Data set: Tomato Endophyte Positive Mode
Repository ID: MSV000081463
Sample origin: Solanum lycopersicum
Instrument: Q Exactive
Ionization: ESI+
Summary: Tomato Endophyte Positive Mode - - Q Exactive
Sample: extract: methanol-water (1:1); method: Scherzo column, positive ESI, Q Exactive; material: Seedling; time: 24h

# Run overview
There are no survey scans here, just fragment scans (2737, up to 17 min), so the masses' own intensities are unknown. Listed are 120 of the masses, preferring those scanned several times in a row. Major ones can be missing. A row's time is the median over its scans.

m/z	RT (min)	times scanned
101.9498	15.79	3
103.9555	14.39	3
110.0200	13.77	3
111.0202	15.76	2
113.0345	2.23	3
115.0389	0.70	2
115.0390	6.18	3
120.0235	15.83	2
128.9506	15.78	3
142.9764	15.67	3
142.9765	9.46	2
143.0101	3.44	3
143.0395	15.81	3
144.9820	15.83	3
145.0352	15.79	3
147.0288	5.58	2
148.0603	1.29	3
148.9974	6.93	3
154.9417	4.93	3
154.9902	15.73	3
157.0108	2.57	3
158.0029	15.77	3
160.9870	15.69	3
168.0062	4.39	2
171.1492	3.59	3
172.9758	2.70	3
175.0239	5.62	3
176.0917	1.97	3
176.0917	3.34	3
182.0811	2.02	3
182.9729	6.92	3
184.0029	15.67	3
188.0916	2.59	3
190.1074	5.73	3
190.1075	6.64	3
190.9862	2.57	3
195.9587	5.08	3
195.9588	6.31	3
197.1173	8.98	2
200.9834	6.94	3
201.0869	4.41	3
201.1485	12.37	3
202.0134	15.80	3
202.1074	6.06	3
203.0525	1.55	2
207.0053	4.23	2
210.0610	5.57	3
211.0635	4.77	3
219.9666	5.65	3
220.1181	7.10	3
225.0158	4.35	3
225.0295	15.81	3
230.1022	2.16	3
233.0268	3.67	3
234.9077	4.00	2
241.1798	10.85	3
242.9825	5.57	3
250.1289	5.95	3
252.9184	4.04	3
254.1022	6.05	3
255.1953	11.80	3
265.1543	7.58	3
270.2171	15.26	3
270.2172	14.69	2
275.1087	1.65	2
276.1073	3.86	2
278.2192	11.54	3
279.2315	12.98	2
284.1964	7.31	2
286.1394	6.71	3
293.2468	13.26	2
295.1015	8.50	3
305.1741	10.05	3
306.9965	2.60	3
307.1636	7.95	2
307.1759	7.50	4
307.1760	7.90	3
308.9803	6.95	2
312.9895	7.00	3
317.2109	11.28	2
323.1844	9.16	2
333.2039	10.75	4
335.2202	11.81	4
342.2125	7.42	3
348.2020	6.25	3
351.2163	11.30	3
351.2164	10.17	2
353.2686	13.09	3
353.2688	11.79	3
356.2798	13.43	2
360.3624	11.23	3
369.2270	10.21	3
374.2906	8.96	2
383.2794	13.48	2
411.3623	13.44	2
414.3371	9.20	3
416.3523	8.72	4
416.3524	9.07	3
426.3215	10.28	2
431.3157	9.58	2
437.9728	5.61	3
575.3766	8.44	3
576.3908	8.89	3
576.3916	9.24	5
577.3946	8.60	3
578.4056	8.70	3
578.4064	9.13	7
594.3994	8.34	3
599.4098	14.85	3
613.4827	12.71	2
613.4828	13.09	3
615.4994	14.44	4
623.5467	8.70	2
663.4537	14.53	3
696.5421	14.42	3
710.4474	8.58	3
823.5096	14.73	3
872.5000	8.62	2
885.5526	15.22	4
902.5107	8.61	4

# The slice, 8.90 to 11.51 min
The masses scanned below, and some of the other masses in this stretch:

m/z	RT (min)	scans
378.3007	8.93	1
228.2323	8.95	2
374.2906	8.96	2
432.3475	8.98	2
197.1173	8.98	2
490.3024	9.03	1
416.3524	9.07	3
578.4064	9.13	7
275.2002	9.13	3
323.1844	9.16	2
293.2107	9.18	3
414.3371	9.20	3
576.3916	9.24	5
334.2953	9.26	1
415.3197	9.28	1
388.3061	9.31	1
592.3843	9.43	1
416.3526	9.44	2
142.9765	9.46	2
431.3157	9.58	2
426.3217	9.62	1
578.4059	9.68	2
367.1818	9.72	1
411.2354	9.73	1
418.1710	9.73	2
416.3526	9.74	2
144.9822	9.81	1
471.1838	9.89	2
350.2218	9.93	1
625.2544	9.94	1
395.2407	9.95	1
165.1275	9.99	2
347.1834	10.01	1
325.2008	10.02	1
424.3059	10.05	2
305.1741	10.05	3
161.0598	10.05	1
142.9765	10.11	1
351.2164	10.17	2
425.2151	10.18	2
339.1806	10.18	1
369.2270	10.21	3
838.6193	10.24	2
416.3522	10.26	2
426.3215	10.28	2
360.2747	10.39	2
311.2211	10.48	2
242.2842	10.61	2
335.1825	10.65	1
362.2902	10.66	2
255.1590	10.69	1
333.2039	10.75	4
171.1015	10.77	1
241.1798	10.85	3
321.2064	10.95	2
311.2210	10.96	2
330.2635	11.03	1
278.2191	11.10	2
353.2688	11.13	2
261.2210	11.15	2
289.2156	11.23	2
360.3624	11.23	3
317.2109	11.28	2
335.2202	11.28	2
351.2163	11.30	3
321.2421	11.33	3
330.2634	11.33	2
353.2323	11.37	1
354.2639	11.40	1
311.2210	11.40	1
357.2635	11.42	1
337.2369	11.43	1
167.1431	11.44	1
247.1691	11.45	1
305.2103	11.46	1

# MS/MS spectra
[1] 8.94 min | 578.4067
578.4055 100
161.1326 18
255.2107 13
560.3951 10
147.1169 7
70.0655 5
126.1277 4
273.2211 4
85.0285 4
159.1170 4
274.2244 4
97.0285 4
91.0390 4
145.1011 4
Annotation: C33H56NO7+; most likely C33H55NO7 as [M+H]+. No structure assigned. Estimated probability 0.99. Likely class: Steroids and steroid derivatives.
Peaks:
  578.4055 C33H56NO7+ (precursor)
  560.3951 C33H54NO6+ (H2O lost)
  273.2211 C19H29O+
  255.2107 C19H27+
  161.1326 C12H17+
  159.1170 C12H15+
  147.1169 C11H15+
  145.1011 C11H13+
  126.1277 C8H16N+
  97.0285 C5H5O2+
  91.0390 C3H7O3+
  85.0285 C4H5O2+
  70.0655 C4H8N+
Structure candidates for C33H55NO7 [M+H]+, most likely first:
  CC1CCC2(NC1)OC1CC3C4CCC5CC(OC6OC(CO)C(O)C(O)C6O)CCC5(C)C4CCC3(C)C1C2C: 0.46
  other: 0.54

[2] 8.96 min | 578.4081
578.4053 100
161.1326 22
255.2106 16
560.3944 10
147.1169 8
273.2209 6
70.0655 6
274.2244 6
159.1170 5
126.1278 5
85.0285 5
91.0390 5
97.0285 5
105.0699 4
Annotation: C33H56NO7+; most likely C33H55NO7 as [M+H]+. No structure assigned. Estimated probability 0.98. Likely class: Steroids and steroid derivatives.
Peaks:
  578.4053 C33H56NO7+ (precursor)
  560.3944 C33H54NO6+ (H2O lost)
  273.2209 C19H29O+
  255.2106 C19H27+
  161.1326 C12H17+
  159.1170 C12H15+
  147.1169 C11H15+
  126.1278 C8H16N+
  105.0699 C8H9+
  97.0285 C5H5O2+
  91.0390 C3H7O3+
  85.0285 C4H5O2+
  70.0655 C4H8N+
Structure candidates for C33H55NO7 [M+H]+, most likely first:
  CC1CCC2(NC1)OC1CC3C4CCC5CC(OC6OC(CO)C(O)C(O)C6O)CCC5(C)C4CCC3(C)C1C2C: 0.46
  other: 0.54

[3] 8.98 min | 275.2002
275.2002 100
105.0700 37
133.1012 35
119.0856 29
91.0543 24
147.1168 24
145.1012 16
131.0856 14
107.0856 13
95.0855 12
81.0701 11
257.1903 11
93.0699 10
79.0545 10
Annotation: Composition C18H27O2+; not identified further. Estimated probability 1.00. Likely class: Fatty Acyls.
Peaks:
  275.2002 C18H27O2+ (precursor)
  257.1903 C18H25O+ (H2O lost)
  147.1168 C11H15+
  145.1012 C11H13+
  133.1012 C10H13+
  131.0856 C10H11+
  119.0856 C9H11+
  107.0856 C8H11+
  105.0700 C8H9+
  95.0855 C7H11+
  93.0699 C7H9+
  91.0543 C7H7+
  81.0701 C6H9+
  79.0545 C6H7+

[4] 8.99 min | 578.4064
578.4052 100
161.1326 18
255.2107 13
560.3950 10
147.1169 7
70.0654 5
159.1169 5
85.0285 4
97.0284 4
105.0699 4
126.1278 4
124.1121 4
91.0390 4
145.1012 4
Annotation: C33H56NO7+; most likely C33H55NO7 as [M+H]+. No structure assigned. Estimated probability 0.99. Likely class: Steroids and steroid derivatives.
Peaks:
  578.4052 C33H56NO7+ (precursor)
  560.3950 C33H54NO6+ (H2O lost)
  255.2107 C19H27+
  161.1326 C12H17+
  159.1169 C12H15+
  147.1169 C11H15+
  145.1012 C11H13+
  126.1278 C8H16N+
  124.1121 C8H14N+
  105.0699 C8H9+
  97.0284 C5H5O2+
  91.0390 C3H7O3+
  85.0285 C4H5O2+
  70.0654 C4H8N+
Structure candidates for C33H55NO7 [M+H]+, most likely first:
  CC1CCC2(NC1)OC1CC3C4CCC5CC(OC6OC(CO)C(O)C(O)C6O)CCC5(C)C4CCC3(C)C1C2C: 0.46
  other: 0.54

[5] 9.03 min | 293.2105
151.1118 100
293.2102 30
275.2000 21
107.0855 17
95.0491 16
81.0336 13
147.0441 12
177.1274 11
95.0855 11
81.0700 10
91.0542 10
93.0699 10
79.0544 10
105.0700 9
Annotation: Composition C18H29O3+; not identified further. Estimated probability 1.00.
Peaks:
  293.2102 C18H29O3+ (precursor)
  275.2000 C18H27O2+ (H2O lost)
  177.1274 C12H17O+
  151.1118 C10H15O+
  147.0441 C9H7O2+
  107.0855 C8H11+
  105.0700 C8H9+
  95.0855 C7H11+
  95.0491 C6H7O+
  93.0699 C7H9+
  91.0542 C7H7+
  81.0700 C6H9+
  81.0336 C5H5O+
  79.0544 C6H7+

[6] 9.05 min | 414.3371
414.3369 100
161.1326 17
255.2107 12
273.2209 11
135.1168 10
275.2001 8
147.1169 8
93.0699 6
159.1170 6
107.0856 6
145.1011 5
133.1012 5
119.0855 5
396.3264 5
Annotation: Composition C27H44NO2+; not identified further. Estimated probability 1.00.
Peaks:
  414.3369 C27H44NO2+ (precursor)
  396.3264 C27H42NO+ (H2O lost)
  275.2001 C18H27O2+
  273.2209 C19H29O+
  255.2107 C19H27+
  161.1326 C12H17+
  159.1170 C12H15+
  147.1169 C11H15+
  145.1011 C11H13+
  135.1168 C10H15+
  133.1012 C10H13+
  119.0855 C9H11+
  107.0856 C8H11+
  93.0699 C7H9+

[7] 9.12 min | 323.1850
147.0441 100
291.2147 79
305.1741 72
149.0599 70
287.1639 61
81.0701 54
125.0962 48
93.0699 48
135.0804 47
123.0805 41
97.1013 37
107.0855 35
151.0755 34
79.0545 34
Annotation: Composition C18H27O5+; not identified further. Estimated probability 1.00.
Peaks:
  305.1741 C18H25O4+ (H2O lost)
  287.1639 C18H23O3+ (2 H2O lost)
  151.0755 C9H11O2+
  149.0599 C9H9O2+
  147.0441 C9H7O2+
  135.0804 C9H11O+
  125.0962 C8H13O+
  123.0805 C8H11O+
  107.0855 C8H11+
  97.1013 C7H13+
  93.0699 C7H9+
  81.0701 C6H9+
  79.0545 C6H7+

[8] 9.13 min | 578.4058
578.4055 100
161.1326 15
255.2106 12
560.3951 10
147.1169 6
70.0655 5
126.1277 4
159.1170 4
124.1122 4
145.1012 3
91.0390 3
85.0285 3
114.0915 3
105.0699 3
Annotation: Composition C33H56NO7+; not identified further. Estimated probability 1.00. Likely class: Steroids and steroid derivatives.
Peaks:
  578.4055 C33H56NO7+ (precursor)
  560.3951 C33H54NO6+ (H2O lost)
  255.2106 C19H27+
  161.1326 C12H17+
  159.1170 C12H15+
  147.1169 C11H15+
  145.1012 C11H13+
  126.1277 C8H16N+
  124.1122 C8H14N+
  114.0915 C6H12NO+
  105.0699 C8H9+
  91.0390 C3H7O3+
  85.0285 C4H5O2+
  70.0655 C4H8N+

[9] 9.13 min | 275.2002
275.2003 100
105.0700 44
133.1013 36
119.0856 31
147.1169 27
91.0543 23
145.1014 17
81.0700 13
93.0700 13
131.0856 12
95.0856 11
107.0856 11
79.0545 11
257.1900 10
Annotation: Composition C18H27O2+; not identified further. Estimated probability 1.00.
Peaks:
  275.2003 C18H27O2+ (precursor)
  257.1900 C18H25O+ (H2O lost)
  147.1169 C11H15+
  145.1014 C11H13+
  133.1013 C10H13+
  131.0856 C10H11+
  119.0856 C9H11+
  107.0856 C8H11+
  105.0700 C8H9+
  95.0856 C7H11+
  93.0700 C7H9+
  91.0543 C7H7+
  81.0700 C6H9+
  79.0545 C6H7+

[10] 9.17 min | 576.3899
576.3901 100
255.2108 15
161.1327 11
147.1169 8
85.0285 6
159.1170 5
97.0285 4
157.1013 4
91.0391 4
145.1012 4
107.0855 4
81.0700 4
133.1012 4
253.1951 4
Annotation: Composition C33H54NO7+; not identified further. Estimated probability 0.98. Likely class: Steroids and steroid derivatives.
Peaks:
  576.3901 C33H54NO7+ (precursor)
  255.2108 C19H27+
  253.1951 C19H25+
  161.1327 C12H17+
  159.1170 C12H15+
  157.1013 C12H13+
  147.1169 C11H15+
  145.1012 C11H13+
  133.1012 C10H13+
  107.0855 C8H11+
  97.0285 C5H5O2+
  91.0391 C3H7O3+
  85.0285 C4H5O2+
  81.0700 C6H9+

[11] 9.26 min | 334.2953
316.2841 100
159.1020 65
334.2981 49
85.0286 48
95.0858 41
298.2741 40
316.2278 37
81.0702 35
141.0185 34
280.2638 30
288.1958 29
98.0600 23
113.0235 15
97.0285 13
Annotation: C18H40NO4+; most likely C18H39NO4 as [M+H]+. No structure assigned. Estimated probability 0.76.
Peaks:
  334.2981 C18H40NO4+ (precursor)
  316.2841 C18H38NO3+ (H2O lost)
  298.2741 C18H36NO2+ (2 H2O lost)
  280.2638 C18H34NO+ (3 H2O lost)
  159.1020 C8H15O3+
  98.0600 C5H8NO+
  97.0285 C5H5O2+
  95.0858 C7H11+
  85.0286 C4H5O2+
  81.0702 C6H9+

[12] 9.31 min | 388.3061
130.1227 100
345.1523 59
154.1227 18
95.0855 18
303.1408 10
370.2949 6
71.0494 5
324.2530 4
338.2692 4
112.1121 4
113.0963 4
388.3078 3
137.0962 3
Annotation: C21H42NO5+; most likely C21H41NO5 as [M+H]+. No structure assigned. Estimated probability 0.89. Likely class: Fatty Acyls.
Peaks:
  388.3078 C21H42NO5+ (precursor)
  370.2949 C21H40NO4+ (H2O lost)
  324.2530 C19H34NO3+
  154.1227 C9H16NO+
  130.1227 C7H16NO+
  95.0855 C7H11+
  71.0494 C4H7O+

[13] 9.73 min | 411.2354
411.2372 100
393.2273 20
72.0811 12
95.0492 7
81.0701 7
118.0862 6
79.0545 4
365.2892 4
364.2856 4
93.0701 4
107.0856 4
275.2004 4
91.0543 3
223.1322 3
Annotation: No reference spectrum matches. Formula: undetermined. Small ions: 118.0862 C5H12NO2+, 107.0856 C8H11+, 95.0492 C6H7O+, 93.0701 C7H9+, 91.0543 C7H7+, 81.0701 C6H9+, 79.0545 C6H7+, 72.0811 C4H10N+. Commonly read as 91.0543 (benzyl or tropylium), though other structures fit.

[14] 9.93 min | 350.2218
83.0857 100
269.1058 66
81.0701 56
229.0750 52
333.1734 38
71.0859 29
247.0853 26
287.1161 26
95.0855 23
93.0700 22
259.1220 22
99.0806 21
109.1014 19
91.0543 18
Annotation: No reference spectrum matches. Formula: undetermined. Small ions: 109.1014 C8H13+, 99.0806 C6H11O+, 95.0855 C7H11+, 93.0700 C7H9+, 91.0543 C7H7+, 83.0857 C6H11+, 81.0701 C6H9+, 71.0859 C5H11+. Commonly read as 91.0543 (benzyl or tropylium), though other structures fit.

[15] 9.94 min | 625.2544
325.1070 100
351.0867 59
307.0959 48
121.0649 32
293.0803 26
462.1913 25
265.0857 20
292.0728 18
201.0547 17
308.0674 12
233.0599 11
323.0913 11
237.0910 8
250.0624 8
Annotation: [M+H]+ of C36H36N2O8; best candidate, uncertain: Grossamide or its isomer, COc1cc(C2Oc3c(OC)cc(C=CC(=O)NCCc4ccc(O)cc4)cc3C2C(=O)NCCc2ccc(O)cc2)ccc1O. Estimated probability 0.54.
Peaks:
  462.1913 C27H28NO6+
  351.0867 C20H15O6+
  325.1070 C19H17O5+
  323.0913 C19H15O5+
  308.0674 C18H12O5+•
  307.0959 C19H15O4+
  293.0803 C18H13O4+
  292.0728 C18H12O4+•
  265.0857 C17H13O3+
  237.0910 C16H13O2+
  233.0599 C16H9O2+
  201.0547 C12H9O3+
  121.0649 C8H9O+
Structure candidates for C36H36N2O8 [M+H]+, most likely first:
  Grossamide or its isomer, COc1cc(C2Oc3c(OC)cc(C=CC(=O)NCCc4ccc(O)cc4)cc3C2C(=O)NCCc2ccc(O)cc2)ccc1O: 0.54
  COc1cc(C=C(C(=O)NCCc2ccc(O)cc2)C(=Cc2ccc(O)c(OC)c2)C(=O)NCCc2ccc(O)cc2)ccc1O: 0.03
  other: 0.43

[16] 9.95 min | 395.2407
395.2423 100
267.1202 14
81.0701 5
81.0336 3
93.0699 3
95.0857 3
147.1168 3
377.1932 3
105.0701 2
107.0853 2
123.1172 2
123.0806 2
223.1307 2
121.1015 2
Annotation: Ion formula probably C20H36NaO6+. Estimated probability 0.65.
Peaks:
  395.2423 C20H36NaO6+ (precursor)
  267.1202 C12H20NaO5+
  223.1307 C11H20NaO3+
  147.1168 C11H15+
  123.1172 C9H15+
  123.0806 C8H11O+
  121.1015 C9H13+
  107.0853 C8H11+
  105.0701 C8H9+
  95.0857 C7H11+
  93.0699 C7H9+
  81.0701 C6H9+
  81.0336 C5H5O+

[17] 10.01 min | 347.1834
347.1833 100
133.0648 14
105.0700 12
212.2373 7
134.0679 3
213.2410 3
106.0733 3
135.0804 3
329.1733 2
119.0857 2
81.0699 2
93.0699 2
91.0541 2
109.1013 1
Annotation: Ion formula probably C18H28NaO5+. Another ion of the same compound would help confirm this. Estimated probability 0.86.
Peaks:
  347.1833 C18H28NaO5+ (precursor)
  329.1733 C18H26NaO4+ (H2O lost)
  135.0804 C9H11O+
  133.0648 C9H9O+
  119.0857 C9H11+
  109.1013 C8H13+
  105.0700 C8H9+
  93.0699 C7H9+
  91.0541 C7H7+
  81.0699 C6H9+

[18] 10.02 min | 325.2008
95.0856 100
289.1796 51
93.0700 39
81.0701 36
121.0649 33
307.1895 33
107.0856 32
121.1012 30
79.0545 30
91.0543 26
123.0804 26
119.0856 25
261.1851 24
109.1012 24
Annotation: Composition C18H29O5+; not identified further. A better scan would help confirm this. Estimated probability 0.98.
Peaks:
  307.1895 C18H27O4+ (H2O lost)
  289.1796 C18H25O3+ (2 H2O lost)
  261.1851 C17H25O2+ (CH2O2 + H2O lost)
  123.0804 C8H11O+
  121.1012 C9H13+
  121.0649 C8H9O+
  119.0856 C9H11+
  109.1012 C8H13+
  107.0856 C8H11+
  95.0856 C7H11+
  93.0700 C7H9+
  91.0543 C7H7+
  81.0701 C6H9+
  79.0545 C6H7+

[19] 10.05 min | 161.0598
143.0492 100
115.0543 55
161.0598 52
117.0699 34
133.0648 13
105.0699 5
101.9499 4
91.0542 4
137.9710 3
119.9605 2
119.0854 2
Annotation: C10H9O2+; most likely C10H8O2 as [M+H]+. No structure assigned. Estimated probability 0.88.
Peaks:
  161.0598 C10H9O2+ (precursor)
  143.0492 C10H7O+ (H2O lost)
  133.0648 C9H9O+ (CO lost)
  117.0699 C9H9+ (CO2 lost)
  115.0543 C9H7+ (CH2O2 lost)
  105.0699 C8H9+ (C2O2 lost)
  91.0542 C7H7+ (C3H2O2 lost)

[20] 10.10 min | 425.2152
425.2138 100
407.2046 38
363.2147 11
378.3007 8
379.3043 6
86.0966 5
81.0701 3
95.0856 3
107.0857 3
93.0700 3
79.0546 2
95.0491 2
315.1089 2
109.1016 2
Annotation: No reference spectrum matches. Formula candidates: C21H30N4NaO4+, score 0.21. Mass differences fit H2O to 407.2046. Small ions: 109.1016 C8H13+, 107.0857 C8H11+, 95.0856 C7H11+, 95.0491 C6H7O+, 93.0700 C7H9+, 86.0966 C5H12N+, 81.0701 C6H9+, 79.0546 C6H7+.

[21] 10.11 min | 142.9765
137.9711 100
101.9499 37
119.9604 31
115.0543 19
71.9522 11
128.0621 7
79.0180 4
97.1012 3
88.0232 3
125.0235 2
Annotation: Likely inorganic or metal-containing ion. Estimated probability 0.80.

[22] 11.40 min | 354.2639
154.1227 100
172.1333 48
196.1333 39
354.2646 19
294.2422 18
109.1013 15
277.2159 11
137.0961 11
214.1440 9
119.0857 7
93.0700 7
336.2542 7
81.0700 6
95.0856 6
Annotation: Composition C20H36NO4+; not identified further. Estimated probability 0.98.
Peaks:
  354.2646 C20H36NO4+ (precursor)
  336.2542 C20H34NO3+ (H2O lost)
  294.2422 C18H32NO2+ (C2H4O2 lost)
  277.2159 C18H29O2+ (C2H7NO2 lost)
  214.1440 C11H20NO3+
  196.1333 C11H18NO2+
  172.1333 C9H18NO2+
  154.1227 C9H16NO+
  137.0961 C9H13O+
  119.0857 C9H11+
  109.1013 C8H13+
  95.0856 C7H11+
  93.0700 C7H9+
  81.0700 C6H9+

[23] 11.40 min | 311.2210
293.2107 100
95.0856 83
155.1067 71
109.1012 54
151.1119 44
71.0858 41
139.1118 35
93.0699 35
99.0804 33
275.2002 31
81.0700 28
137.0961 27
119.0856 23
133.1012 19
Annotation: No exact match. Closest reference: FA 18:3;O ([M+H]+ 295.2268), shifted by +15.9949 (+O). (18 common, 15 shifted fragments) Ion C18H31O4+, neutral C18H30O4. The formula is firmer than the structure.
Peaks:
  293.2107 C18H29O3+ (H2O lost)
  151.1119 C10H15O+
  139.1118 C9H15O+
  137.0961 C9H13O+
  133.1012 C10H13+
  119.0856 C9H11+
  109.1012 C8H13+
  99.0804 C6H11O+
  95.0856 C7H11+
  93.0699 C7H9+
  81.0700 C6H9+
  71.0858 C5H11+

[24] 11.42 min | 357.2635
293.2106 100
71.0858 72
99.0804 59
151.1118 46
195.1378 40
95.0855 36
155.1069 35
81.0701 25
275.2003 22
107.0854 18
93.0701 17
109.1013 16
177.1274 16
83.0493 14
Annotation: C20H37O5+; most likely C20H36O5 as [M+H]+. No structure assigned. Estimated probability 0.93.
Peaks:
  293.2106 C18H29O3+
  275.2003 C18H27O2+
  195.1378 C12H19O2+
  177.1274 C12H17O+
  155.1069 C9H15O2+
  151.1118 C10H15O+
  109.1013 C8H13+
  107.0854 C8H11+
  99.0804 C6H11O+
  95.0855 C7H11+
  93.0701 C7H9+
  83.0493 C5H7O+
  81.0701 C6H9+
  71.0858 C5H11+

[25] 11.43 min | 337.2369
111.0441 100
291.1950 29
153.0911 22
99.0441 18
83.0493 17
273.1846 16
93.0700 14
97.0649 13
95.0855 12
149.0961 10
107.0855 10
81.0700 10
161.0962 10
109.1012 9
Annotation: Composition C20H33O4+; not identified further. Estimated probability 1.00.
Peaks:
  291.1950 C18H27O3+ (C2H6O lost)
  273.1846 C18H25O2+
  161.0962 C11H13O+
  153.0911 C9H13O2+
  149.0961 C10H13O+
  111.0441 C6H7O2+
  109.1012 C8H13+
  107.0855 C8H11+
  99.0441 C5H7O2+
  97.0649 C6H9O+
  95.0855 C7H11+
  93.0700 C7H9+
  83.0493 C5H7O+
  81.0700 C6H9+

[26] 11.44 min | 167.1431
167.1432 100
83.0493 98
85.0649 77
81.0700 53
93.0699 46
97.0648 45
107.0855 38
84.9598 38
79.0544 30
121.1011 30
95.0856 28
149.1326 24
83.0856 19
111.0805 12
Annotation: C11H19O+; most likely C11H18O as [M+H]+. No structure assigned. Estimated probability 0.83.
Peaks:
  167.1432 C11H19O+ (precursor)
  149.1326 C11H17+ (H2O lost)
  121.1011 C9H13+ (C2H6O lost)
  111.0805 C7H11O+ (C4H8 lost)
  107.0855 C8H11+ (C3H8O lost)
  97.0648 C6H9O+ (C5H10 lost)
  95.0856 C7H11+ (C4H8O lost)
  93.0699 C7H9+ (C4H10O lost)
  85.0649 C5H9O+ (C6H10 lost)
  83.0856 C6H11+ (C5H8O lost)
  83.0493 C5H7O+ (C6H12 lost)
  81.0700 C6H9+ (C5H10O lost)
  79.0544 C6H7+ (C5H12O lost)
Structure candidates for C11H18O [M+H]+, most likely first:
  2,4-Undecadienal, CCCCCCC=CC=CC=O: 0.07
  cyclobutyl(cyclohexyl)methanone, O=C(C1CCCCC1)C1CCC1: 0.06
  2,6-dimethylnona-6,8-dien-4-one, C=CC=C(C)CC(=O)CC(C)C: 0.03
  other: 0.84

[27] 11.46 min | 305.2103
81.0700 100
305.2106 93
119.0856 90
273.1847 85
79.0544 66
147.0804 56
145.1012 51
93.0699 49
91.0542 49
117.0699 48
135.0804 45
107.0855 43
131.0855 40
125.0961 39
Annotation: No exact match. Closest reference: FA 18:3;O2 ([M+H-H2O]+ 293.2111), shifted by +12.0000 (+C). (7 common, 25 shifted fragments) Ion formula C19H29O3+. The link is tentative.
Peaks:
  305.2106 C19H29O3+ (precursor)
  147.0804 C10H11O+
  145.1012 C11H13+
  135.0804 C9H11O+
  131.0855 C10H11+
  125.0961 C8H13O+
  119.0856 C9H11+
  117.0699 C9H9+
  107.0855 C8H11+
  93.0699 C7H9+
  91.0542 C7H7+
  81.0700 C6H9+
  79.0544 C6H7+

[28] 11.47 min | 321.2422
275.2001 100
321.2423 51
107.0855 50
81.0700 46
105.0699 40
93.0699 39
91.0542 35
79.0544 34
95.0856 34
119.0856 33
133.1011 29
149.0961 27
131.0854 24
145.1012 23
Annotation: Composition C20H33O3+; not identified further. Estimated probability 1.00.
Peaks:
  321.2423 C20H33O3+ (precursor)
  275.2001 C18H27O2+ (C2H6O lost)
  149.0961 C10H13O+
  145.1012 C11H13+
  133.1011 C10H13+
  131.0854 C10H11+
  119.0856 C9H11+
  107.0855 C8H11+
  105.0699 C8H9+
  95.0856 C7H11+
  93.0699 C7H9+
  91.0542 C7H7+
  81.0700 C6H9+
  79.0544 C6H7+

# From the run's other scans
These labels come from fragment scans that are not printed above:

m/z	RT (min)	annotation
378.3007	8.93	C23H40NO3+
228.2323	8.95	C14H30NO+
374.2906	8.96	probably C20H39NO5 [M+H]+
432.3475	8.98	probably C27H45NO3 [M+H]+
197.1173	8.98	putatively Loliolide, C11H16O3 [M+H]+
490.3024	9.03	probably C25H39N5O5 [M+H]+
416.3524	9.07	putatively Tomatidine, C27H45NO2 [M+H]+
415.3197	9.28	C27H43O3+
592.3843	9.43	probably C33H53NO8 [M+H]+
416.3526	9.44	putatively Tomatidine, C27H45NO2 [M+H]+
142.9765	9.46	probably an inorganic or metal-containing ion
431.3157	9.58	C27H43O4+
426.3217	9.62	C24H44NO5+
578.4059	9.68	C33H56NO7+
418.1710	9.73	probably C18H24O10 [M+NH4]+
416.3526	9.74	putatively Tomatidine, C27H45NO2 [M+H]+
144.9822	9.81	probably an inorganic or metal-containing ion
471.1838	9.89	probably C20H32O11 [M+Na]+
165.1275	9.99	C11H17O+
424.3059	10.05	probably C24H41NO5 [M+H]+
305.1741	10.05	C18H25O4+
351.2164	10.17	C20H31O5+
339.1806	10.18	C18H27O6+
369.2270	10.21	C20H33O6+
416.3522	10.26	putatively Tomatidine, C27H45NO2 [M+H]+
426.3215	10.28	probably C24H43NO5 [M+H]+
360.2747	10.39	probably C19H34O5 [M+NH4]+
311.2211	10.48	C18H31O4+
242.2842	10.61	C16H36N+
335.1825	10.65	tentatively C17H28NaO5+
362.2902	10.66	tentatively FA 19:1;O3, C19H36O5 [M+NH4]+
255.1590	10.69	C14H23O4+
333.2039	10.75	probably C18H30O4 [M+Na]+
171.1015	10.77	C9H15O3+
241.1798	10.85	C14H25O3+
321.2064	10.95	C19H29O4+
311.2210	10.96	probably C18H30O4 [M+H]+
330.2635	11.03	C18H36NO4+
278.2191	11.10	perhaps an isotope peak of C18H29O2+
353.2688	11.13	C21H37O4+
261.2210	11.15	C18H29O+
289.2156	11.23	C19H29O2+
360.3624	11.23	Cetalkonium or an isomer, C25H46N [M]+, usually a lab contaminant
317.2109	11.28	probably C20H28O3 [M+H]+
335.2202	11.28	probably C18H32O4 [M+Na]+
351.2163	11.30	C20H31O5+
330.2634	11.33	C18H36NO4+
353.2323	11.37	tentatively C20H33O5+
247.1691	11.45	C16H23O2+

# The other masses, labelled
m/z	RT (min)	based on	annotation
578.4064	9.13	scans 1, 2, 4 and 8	probably C33H55NO7 [M+H]+
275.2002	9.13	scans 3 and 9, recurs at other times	C18H27O2+ (perhaps background, or a peak's tail)
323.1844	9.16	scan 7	C18H27O5+
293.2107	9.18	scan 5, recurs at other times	C18H29O3+ (perhaps background, or a peak's tail)
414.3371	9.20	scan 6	C27H44NO2+
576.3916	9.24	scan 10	C33H54NO7+
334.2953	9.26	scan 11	probably C18H39NO4 [M+H]+
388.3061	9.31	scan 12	probably C21H41NO5 [M+H]+
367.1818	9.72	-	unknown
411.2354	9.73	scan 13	unknown
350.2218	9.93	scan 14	unknown
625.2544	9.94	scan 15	tentatively Grossamide or its isomer, C36H36N2O8 [M+H]+
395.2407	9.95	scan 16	tentatively C20H36NaO6+
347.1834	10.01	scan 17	tentatively C18H28NaO5+
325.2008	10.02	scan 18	probably C18H29O5+
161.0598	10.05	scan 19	probably C10H8O2 [M+H]+
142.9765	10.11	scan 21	probably an inorganic or metal-containing ion
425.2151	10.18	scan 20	unknown
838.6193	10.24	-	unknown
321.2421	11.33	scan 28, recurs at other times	C20H33O3+ (perhaps background, or a peak's tail)
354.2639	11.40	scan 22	C20H36NO4+
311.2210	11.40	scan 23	probably C18H30O4 [M+H]+
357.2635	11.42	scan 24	probably C20H36O5 [M+H]+
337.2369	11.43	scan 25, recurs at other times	C20H33O4+ (perhaps background, or a peak's tail)
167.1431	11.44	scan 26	probably C11H18O [M+H]+
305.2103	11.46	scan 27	C19H29O3+